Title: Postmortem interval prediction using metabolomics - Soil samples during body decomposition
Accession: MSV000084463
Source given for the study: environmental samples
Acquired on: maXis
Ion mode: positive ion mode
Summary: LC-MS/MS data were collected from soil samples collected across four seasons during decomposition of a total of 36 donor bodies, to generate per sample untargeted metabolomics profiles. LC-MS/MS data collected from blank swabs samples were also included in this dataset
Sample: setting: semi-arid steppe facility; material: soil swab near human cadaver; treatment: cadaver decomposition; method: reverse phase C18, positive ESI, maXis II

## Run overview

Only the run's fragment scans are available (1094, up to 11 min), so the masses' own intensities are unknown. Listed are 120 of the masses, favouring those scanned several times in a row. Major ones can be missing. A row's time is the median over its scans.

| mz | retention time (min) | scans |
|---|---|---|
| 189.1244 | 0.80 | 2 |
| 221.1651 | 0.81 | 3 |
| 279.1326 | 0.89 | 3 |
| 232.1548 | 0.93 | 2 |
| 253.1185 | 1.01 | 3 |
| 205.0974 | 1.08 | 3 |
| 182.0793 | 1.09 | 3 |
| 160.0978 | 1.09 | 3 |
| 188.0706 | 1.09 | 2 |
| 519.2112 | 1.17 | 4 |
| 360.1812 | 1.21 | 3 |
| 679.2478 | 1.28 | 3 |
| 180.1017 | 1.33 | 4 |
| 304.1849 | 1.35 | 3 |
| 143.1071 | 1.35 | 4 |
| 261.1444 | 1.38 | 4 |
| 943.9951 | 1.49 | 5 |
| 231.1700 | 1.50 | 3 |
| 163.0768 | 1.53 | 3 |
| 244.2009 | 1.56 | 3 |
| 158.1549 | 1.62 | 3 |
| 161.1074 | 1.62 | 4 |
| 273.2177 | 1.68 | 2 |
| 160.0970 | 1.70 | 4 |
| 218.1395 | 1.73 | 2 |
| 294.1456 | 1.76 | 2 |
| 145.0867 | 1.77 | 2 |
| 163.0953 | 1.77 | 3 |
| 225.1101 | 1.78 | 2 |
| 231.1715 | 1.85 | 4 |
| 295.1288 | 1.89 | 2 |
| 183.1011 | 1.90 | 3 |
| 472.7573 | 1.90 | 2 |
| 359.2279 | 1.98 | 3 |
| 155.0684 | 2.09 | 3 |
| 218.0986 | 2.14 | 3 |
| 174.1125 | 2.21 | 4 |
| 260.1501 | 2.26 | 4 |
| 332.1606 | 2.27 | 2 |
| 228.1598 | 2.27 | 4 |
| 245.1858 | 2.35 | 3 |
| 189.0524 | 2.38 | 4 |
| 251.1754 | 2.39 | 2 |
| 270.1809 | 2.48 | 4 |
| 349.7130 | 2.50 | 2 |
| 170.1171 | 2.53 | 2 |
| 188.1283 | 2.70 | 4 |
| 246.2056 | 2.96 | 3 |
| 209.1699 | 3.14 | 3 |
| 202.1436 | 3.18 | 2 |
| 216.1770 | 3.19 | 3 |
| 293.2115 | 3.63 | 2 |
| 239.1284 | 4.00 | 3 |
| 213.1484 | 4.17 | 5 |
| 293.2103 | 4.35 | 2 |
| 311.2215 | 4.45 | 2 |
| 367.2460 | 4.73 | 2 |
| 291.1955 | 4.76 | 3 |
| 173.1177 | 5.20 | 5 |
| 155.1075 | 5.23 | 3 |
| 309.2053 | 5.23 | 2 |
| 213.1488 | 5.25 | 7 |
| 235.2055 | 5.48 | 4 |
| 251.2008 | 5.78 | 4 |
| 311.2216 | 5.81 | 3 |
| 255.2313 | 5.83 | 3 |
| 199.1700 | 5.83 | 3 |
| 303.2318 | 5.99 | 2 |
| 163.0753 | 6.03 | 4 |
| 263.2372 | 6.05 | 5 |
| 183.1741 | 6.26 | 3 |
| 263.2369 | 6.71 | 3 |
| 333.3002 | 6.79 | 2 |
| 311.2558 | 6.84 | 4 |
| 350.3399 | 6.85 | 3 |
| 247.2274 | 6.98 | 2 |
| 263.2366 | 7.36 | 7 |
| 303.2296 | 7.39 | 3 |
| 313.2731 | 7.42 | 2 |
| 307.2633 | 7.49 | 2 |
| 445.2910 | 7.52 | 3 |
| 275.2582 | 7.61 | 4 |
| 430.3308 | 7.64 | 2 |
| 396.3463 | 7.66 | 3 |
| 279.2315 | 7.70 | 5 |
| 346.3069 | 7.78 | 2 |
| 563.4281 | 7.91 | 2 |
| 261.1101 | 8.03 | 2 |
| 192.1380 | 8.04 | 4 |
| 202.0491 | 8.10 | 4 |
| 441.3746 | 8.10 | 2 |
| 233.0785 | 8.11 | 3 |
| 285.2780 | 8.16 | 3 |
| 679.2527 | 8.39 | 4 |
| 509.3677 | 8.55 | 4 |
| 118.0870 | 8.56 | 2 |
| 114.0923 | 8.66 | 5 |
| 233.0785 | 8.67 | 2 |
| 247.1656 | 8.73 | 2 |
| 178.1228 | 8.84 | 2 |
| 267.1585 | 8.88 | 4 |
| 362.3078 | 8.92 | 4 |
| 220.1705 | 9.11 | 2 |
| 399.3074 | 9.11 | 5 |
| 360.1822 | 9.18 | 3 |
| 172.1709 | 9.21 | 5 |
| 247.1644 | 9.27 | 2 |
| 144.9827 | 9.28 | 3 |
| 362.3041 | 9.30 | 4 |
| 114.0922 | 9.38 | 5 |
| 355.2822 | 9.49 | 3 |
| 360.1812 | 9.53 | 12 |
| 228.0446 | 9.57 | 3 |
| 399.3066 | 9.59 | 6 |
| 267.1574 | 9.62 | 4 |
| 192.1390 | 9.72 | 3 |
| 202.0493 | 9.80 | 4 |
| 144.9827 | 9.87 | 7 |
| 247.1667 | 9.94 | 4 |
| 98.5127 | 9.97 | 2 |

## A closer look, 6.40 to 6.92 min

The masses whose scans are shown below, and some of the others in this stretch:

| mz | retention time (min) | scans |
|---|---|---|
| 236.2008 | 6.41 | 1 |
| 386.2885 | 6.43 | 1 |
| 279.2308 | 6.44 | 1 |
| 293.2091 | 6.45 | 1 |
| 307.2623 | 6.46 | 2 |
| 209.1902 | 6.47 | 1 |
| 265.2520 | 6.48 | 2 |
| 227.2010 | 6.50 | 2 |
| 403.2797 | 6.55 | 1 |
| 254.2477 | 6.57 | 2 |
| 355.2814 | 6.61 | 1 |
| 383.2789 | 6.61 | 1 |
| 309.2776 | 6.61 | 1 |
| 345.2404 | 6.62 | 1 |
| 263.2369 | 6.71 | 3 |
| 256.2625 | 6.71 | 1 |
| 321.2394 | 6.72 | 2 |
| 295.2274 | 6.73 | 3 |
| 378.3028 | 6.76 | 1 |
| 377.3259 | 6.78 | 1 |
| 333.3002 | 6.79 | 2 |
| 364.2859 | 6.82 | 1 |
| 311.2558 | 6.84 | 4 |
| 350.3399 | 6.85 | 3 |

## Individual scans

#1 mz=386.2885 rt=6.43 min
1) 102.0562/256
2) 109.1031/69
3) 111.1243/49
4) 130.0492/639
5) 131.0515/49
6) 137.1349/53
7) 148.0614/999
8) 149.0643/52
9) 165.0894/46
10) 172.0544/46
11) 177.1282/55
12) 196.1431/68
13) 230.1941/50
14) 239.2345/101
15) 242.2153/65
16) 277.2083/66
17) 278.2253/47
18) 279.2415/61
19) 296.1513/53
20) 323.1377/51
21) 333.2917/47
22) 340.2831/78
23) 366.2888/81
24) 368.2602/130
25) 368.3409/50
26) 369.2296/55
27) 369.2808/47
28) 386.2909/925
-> Tentatively N-Palmitoyl glutamic acid, CCCCCCCCCCCCCCCC(=O)NC(CCC(=O)O)C(=O)O or a related isomer (C21H39NO5, [M+H]+). Estimated probability 0.57.
Peak assignments:
- m/z 386.2909 C21H40NO5+ (precursor)
- m/z 340.2831 C20H38NO3+ loss of CH2O2
- m/z 239.2345 C16H31O+
- m/z 177.1282 C12H17O+
- m/z 165.0894 C10H13O2+
- m/z 148.0614 C5H10NO4+
- m/z 130.0492 C5H8NO3+
- m/z 102.0562 C4H8NO2+
Ranked candidates for C21H39NO5 [M+H]+:
- 0.31 N-Palmitoyl glutamic acid, CCCCCCCCCCCCCCCC(=O)NC(CCC(=O)O)C(=O)O
- 0.69 not listed

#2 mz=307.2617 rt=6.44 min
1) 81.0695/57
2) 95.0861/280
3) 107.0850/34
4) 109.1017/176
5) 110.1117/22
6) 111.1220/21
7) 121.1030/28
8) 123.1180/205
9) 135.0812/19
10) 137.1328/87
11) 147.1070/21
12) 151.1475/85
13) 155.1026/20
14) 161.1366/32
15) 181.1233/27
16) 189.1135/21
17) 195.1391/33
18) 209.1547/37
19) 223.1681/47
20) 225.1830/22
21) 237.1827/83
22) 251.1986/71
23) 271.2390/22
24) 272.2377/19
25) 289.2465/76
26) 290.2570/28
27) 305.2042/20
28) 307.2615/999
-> A weak lead: FA 20:3, C20H34O2, [M+H]+. Estimated probability 0.52.
Peak assignments:
- m/z 307.2615 C20H35O2+ (precursor)
- m/z 271.2390 C20H31+ loss of 2 H2O
- m/z 251.1986 C16H27O2+ loss of C4H8
- m/z 237.1827 C15H25O2+ loss of C5H10
- m/z 225.1830 C14H25O2+ loss of C6H10
- m/z 223.1681 C14H23O2+ loss of C6H12
- m/z 209.1547 C13H21O2+ loss of C7H14
- m/z 195.1391 C12H19O2+
- m/z 181.1233 C11H17O2+
- m/z 151.1475 C11H19+
- m/z 137.1328 C10H17+
- m/z 135.0812 C9H11O+
- m/z 123.1180 C9H15+
- m/z 121.1030 C9H13+
- m/z 109.1017 C8H13+
- m/z 107.0850 C8H11+
- m/z 95.0861 C7H11+
- m/z 81.0695 C6H9+

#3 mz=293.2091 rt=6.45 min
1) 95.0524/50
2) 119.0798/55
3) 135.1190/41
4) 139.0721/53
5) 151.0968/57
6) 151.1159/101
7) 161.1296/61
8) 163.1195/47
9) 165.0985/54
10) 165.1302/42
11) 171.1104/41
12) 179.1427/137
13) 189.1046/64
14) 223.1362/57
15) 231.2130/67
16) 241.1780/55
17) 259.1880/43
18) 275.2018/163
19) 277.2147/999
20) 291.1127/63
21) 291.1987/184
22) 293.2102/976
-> Ion C18H29O3+, likely [M+H]+ of C18H28O3; structure open.

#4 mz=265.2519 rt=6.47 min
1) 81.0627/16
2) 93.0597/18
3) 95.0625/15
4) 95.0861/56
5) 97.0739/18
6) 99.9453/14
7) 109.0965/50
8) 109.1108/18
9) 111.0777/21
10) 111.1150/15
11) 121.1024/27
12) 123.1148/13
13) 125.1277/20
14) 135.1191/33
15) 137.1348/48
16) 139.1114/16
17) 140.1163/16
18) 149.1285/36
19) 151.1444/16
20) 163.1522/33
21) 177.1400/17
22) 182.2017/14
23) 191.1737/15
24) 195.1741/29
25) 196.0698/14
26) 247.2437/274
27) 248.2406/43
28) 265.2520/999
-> Ion formula C18H33O+; adduct and structure open. Estimated probability 0.99.
Peak assignments:
- m/z 265.2520 C18H33O+ (precursor)
- m/z 247.2437 C18H31+ loss of H2O
- m/z 195.1741 C13H23O+ loss of C5H10
- m/z 139.1114 C9H15O+
- m/z 121.1024 C9H13+
- m/z 111.1150 C8H15+
- m/z 95.0861 C7H11+

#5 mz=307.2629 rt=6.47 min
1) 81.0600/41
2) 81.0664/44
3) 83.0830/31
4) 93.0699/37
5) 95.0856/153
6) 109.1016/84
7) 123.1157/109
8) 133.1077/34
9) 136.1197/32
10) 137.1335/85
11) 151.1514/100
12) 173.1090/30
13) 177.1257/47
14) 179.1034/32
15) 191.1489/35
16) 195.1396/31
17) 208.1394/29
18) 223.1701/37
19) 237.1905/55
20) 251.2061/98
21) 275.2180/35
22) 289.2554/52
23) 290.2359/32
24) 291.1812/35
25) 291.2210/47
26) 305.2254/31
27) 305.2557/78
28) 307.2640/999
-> Ion formula C20H35O2+; adduct and structure open.

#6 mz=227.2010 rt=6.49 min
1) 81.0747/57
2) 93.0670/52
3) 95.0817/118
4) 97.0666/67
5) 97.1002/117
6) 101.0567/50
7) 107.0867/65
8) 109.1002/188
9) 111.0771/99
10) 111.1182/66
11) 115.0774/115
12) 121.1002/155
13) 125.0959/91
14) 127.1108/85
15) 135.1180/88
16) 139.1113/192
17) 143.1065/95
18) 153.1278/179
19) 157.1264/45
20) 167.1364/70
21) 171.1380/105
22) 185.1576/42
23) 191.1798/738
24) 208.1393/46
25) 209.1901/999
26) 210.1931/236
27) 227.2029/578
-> Ion C14H27O2+, likely [M+H]+ of C14H26O2; structure open. Estimated probability 0.93.
Peak assignments:
- m/z 227.2029 C14H27O2+ (precursor)
- m/z 209.1901 C14H25O+ loss of H2O
- m/z 191.1798 C14H23+ loss of 2 H2O
- m/z 171.1380 C10H19O2+ loss of C4H8
- m/z 153.1278 C10H17O+ loss of C4H10O
- m/z 143.1065 C8H15O2+ loss of C6H12
- m/z 139.1113 C9H15O+ loss of C5H12O
- m/z 127.1108 C8H15O+
- m/z 125.0959 C8H13O+
- m/z 121.1002 C9H13+
- m/z 111.1182 C8H15+
- m/z 109.1002 C8H13+
- m/z 107.0867 C8H11+
- m/z 97.1002 C7H13+
- m/z 97.0666 C6H9O+

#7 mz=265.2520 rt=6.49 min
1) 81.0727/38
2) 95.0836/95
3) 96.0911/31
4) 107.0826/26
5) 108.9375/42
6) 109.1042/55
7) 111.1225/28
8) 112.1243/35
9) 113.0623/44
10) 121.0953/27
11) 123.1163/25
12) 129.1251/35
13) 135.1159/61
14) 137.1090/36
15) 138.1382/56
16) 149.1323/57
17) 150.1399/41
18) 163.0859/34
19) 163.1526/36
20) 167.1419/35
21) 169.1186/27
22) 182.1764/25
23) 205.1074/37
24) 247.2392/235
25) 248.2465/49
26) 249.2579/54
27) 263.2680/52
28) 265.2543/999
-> Ion formula C18H33O+; adduct and structure open.

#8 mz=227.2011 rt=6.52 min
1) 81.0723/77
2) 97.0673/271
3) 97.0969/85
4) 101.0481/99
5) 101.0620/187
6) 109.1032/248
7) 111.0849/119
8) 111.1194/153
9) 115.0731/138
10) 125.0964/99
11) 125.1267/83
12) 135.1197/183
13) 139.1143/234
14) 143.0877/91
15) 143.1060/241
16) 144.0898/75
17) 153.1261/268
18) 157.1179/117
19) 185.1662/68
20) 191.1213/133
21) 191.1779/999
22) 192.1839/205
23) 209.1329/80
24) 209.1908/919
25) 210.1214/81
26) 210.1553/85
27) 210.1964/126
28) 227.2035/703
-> Tentative formulas, best first: C14H27O2+ 0.80. The first would be C14H26O2 as [M+H]+. Assuming C14H27O2+: peaks explained: 209.1908 C14H25O+, 191.1779 C14H23+, 153.1261 C10H17O+, 143.1060 C8H15O2+, 125.0964 C8H13O+. Losses from the precursor: H2O to 209.1908.

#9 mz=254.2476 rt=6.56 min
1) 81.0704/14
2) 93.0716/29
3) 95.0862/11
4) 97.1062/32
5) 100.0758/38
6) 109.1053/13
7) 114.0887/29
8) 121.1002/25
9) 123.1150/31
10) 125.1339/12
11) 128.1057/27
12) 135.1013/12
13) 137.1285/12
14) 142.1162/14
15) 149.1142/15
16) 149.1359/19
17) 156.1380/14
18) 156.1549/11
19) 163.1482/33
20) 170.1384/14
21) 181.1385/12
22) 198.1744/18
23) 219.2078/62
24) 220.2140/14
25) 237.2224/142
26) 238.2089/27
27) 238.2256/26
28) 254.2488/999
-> Tentative composition C16H32NO+. Estimated probability 0.81.
Peak assignments:
- m/z 254.2488 C16H32NO+ (precursor)
- m/z 237.2224 C16H29O+ loss of NH3
- m/z 156.1380 C9H18NO+ loss of C7H14
- m/z 128.1057 C7H14NO+
- m/z 125.1339 C9H17+
- m/z 123.1150 C9H15+
- m/z 121.1002 C9H13+
- m/z 100.0758 C5H10NO+
- m/z 95.0862 C7H11+
- m/z 93.0716 C7H9+
- m/z 81.0704 C6H9+

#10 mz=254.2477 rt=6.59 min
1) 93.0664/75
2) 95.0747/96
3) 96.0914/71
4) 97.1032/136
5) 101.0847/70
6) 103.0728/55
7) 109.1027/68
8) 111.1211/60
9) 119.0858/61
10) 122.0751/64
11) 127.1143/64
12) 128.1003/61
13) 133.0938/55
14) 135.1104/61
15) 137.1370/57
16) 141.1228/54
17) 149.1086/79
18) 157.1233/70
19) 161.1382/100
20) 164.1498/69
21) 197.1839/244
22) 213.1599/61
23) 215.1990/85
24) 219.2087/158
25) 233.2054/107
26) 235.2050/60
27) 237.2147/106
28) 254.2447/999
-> Tentative composition C16H32NO+. A better scan would help confirm this.

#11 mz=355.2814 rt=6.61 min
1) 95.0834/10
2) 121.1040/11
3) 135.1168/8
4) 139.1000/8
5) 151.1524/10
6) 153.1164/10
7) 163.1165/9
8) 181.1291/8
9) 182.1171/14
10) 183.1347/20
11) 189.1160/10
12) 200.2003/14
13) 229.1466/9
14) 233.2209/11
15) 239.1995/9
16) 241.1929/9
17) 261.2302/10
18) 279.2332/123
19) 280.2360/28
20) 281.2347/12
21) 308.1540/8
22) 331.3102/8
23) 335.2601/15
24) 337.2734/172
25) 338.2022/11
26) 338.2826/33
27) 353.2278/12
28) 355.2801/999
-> Ion C19H40NaO4+, likely [M+Na]+ of C19H40O4; structure open. Another ion of the same compound would help confirm this. Estimated probability 0.90.
Peak assignments:
- m/z 355.2801 C19H40NaO4+ (precursor)
- m/z 337.2734 C19H38NaO3+ loss of H2O
- m/z 239.1995 C13H28NaO2+
- m/z 183.1347 C9H20NaO2+
- m/z 135.1168 C10H15+

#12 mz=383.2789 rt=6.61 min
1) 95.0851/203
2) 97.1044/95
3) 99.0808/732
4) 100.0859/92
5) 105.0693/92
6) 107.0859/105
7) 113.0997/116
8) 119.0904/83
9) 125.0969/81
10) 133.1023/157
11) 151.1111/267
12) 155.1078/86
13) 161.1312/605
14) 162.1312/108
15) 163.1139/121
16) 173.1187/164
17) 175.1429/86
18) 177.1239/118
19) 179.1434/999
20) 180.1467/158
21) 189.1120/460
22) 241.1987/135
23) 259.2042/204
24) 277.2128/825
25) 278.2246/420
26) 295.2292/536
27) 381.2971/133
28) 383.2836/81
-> Ion formula C22H39O5+; adduct and structure open. Estimated probability 0.92.
Peak assignments:
- m/z 383.2836 C22H39O5+ (precursor)
- m/z 295.2292 C18H31O3+ loss of C4H8O2
- m/z 277.2128 C18H29O2+
- m/z 189.1120 C9H17O4+
- m/z 179.1434 C12H19O+
- m/z 173.1187 C9H17O3+
- m/z 161.1312 C12H17+
- m/z 155.1078 C9H15O2+
- m/z 151.1111 C10H15O+
- m/z 133.1023 C10H13+
- m/z 125.0969 C8H13O+
- m/z 107.0859 C8H11+
- m/z 105.0693 C8H9+
- m/z 99.0808 C6H11O+
- m/z 95.0851 C7H11+

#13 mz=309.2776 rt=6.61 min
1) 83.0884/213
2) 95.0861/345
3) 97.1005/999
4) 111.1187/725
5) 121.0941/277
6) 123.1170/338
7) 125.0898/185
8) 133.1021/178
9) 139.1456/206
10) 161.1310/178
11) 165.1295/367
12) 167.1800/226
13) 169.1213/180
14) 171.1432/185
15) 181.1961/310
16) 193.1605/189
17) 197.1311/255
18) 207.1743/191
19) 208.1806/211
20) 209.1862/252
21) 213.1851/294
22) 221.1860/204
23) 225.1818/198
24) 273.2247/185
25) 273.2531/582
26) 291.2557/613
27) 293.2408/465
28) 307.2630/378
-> Ion formula C20H37O2+; adduct and structure open.

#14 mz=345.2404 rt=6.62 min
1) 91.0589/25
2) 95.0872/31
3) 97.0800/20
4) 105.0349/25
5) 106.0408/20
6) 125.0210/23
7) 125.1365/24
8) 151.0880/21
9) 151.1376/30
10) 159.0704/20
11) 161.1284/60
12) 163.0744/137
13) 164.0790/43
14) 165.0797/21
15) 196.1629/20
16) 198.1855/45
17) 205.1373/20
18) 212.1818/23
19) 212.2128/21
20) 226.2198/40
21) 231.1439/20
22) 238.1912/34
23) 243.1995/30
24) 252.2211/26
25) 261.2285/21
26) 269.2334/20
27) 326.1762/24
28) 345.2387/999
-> Fragments with one fitting formula: 95.0872 C7H11+.

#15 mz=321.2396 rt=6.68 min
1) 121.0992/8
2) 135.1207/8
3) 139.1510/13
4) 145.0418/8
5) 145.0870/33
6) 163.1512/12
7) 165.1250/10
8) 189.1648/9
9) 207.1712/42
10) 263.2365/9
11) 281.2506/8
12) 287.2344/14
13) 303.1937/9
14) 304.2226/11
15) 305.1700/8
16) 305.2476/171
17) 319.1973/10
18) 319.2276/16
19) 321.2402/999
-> Tentative composition C18H34NaO3+. Another ion of the same compound would help confirm this.

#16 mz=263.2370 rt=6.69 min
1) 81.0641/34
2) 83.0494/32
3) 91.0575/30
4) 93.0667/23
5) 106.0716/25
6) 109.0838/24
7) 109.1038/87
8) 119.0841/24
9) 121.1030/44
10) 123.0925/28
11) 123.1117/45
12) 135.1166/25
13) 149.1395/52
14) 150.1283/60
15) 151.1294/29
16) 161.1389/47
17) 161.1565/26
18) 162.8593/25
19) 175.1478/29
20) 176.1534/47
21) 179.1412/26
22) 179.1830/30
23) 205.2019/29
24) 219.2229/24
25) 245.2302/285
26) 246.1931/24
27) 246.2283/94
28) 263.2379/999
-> Tentative composition C18H31O+.

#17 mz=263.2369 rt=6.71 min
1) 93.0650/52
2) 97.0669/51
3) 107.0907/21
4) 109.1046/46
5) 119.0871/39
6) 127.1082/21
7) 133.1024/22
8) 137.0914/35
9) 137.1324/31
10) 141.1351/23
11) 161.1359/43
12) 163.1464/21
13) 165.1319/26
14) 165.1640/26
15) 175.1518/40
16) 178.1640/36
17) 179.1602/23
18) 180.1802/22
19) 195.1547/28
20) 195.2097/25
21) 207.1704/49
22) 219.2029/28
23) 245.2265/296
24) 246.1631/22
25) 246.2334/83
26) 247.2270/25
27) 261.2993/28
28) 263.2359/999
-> Ion formula C18H31O+; adduct and structure open. Estimated probability 0.95.
Peak assignments:
- m/z 263.2359 C18H31O+ (precursor)
- m/z 245.2265 C18H29+ loss of H2O
- m/z 195.2097 C14H27+ loss of C4H4O
- m/z 165.1640 C12H21+ loss of C6H10O
- m/z 163.1464 C12H19+
- m/z 137.1324 C10H17+
- m/z 133.1024 C10H13+
- m/z 119.0871 C9H11+

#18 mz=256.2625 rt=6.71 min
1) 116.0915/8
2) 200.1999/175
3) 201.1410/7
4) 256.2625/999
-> Tentative formulas, best first: C16H34NO+ 0.42. Losses from the precursor: C4H8 to 200.1999.

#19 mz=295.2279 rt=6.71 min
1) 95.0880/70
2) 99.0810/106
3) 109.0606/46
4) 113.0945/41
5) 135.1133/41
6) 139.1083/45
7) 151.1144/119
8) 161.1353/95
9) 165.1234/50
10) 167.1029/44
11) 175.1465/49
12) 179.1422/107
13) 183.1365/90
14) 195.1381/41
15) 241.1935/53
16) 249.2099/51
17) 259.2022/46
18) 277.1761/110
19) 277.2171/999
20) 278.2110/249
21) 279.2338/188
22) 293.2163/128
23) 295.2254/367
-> Ion C18H31O3+, likely [M+H]+ of C18H30O3; structure open. Estimated probability 0.78.
Peak assignments:
- m/z 295.2254 C18H31O3+ (precursor)
- m/z 277.2171 C18H29O2+ loss of H2O
- m/z 241.1935 C18H25+ loss of 3 H2O
- m/z 195.1381 C12H19O2+
- m/z 183.1365 C11H19O2+
- m/z 179.1422 C12H19O+
- m/z 175.1465 C13H19+
- m/z 113.0945 C7H13O+
- m/z 99.0810 C6H11O+

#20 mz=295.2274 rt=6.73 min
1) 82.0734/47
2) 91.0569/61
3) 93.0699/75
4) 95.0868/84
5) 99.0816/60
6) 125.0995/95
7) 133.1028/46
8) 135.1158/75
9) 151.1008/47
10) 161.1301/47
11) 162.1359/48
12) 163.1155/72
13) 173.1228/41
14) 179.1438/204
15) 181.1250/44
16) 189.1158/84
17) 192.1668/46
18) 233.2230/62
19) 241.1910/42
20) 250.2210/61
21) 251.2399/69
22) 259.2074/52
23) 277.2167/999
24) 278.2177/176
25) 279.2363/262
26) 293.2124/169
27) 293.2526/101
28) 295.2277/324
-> Ion C18H31O3+, likely [M+H]+ of C18H30O3; structure open. Estimated probability 0.71.
Peak assignments:
- m/z 295.2277 C18H31O3+ (precursor)
- m/z 277.2167 C18H29O2+ loss of H2O
- m/z 259.2074 C18H27O+ loss of 2 H2O
- m/z 179.1438 C12H19O+
- m/z 135.1158 C10H15+
- m/z 133.1028 C10H13+
- m/z 99.0816 C6H11O+
- m/z 95.0868 C7H11+
- m/z 93.0699 C7H9+

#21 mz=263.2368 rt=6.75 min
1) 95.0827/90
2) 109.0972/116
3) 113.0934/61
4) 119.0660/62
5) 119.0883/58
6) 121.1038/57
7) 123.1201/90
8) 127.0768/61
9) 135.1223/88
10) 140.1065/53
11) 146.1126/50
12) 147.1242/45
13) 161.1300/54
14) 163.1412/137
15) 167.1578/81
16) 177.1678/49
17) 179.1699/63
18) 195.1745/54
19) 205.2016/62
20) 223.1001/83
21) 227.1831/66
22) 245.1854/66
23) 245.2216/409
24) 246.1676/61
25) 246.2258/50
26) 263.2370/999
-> Tentative composition C18H31O+.

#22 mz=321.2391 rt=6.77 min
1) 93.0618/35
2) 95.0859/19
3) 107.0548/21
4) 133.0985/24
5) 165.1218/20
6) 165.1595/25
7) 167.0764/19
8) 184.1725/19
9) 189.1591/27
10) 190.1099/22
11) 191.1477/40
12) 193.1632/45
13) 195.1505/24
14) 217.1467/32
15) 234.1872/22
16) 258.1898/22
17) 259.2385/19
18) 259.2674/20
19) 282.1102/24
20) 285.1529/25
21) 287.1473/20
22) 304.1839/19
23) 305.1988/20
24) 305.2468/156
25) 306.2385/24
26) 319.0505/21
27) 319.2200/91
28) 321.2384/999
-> Tentative composition C18H34NaO3+. Another ion of the same compound would help confirm this.

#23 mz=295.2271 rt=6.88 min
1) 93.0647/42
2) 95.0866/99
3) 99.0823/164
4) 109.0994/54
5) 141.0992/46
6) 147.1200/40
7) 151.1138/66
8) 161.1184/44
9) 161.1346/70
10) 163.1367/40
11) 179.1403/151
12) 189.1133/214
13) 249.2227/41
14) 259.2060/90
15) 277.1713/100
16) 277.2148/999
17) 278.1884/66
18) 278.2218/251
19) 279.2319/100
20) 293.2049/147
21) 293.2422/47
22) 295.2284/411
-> Ion C18H31O3+, likely [M+H]+ of C18H30O3; structure open. Estimated probability 0.89.
Peak assignments:
- m/z 295.2284 C18H31O3+ (precursor)
- m/z 277.2148 C18H29O2+ loss of H2O
- m/z 259.2060 C18H27O+ loss of 2 H2O
- m/z 249.2227 C17H29O+ loss of CH2O2
- m/z 161.1184 C8H17O3+
- m/z 109.0994 C8H13+
- m/z 99.0823 C6H11O+
- m/z 95.0866 C7H11+

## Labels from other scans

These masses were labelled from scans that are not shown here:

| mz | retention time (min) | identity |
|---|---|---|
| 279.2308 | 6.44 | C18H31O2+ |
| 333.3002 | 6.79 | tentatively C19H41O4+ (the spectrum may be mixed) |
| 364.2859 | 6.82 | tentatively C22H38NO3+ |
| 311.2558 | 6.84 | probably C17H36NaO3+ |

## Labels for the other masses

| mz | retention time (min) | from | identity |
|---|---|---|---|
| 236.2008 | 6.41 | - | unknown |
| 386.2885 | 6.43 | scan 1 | tentatively N-Palmitoyl glutamic acid or an isomer, C21H39NO5 [M+H]+ |
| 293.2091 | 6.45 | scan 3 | probably C18H28O3 [M+H]+ |
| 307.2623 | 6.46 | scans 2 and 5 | tentatively FA 20:3, C20H34O2 [M+H]+ |
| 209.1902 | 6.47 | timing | probably [M+H-H2O]+ of the molecule that gives 227.2010 (C14H26O2) |
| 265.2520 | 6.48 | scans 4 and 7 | C18H33O+ |
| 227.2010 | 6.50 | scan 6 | probably C14H26O2 [M+H]+ |
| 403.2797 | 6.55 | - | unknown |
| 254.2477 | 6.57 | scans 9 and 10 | tentatively C16H32NO+ |
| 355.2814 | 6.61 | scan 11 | probably C19H40O4 [M+Na]+ |
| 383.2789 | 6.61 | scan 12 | C22H39O5+ |
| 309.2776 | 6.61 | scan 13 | probably C20H37O2+ |
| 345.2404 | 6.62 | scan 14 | unknown |
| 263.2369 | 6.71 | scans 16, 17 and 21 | tentatively C18H31O+ |
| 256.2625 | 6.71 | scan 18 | unknown |
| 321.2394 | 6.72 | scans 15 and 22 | tentatively C18H34NaO3+ |
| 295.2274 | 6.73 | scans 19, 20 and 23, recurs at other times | probably C18H30O3 [M+H]+ (perhaps background, or a peak's tail) |
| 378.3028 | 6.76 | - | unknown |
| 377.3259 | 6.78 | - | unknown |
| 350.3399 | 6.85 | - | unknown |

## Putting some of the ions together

- At 6.50 min, 2 masses probably come from one molecule, C14H26O2: 227.2010 [M+H]+ and 209.1902 [M+H-H2O]+.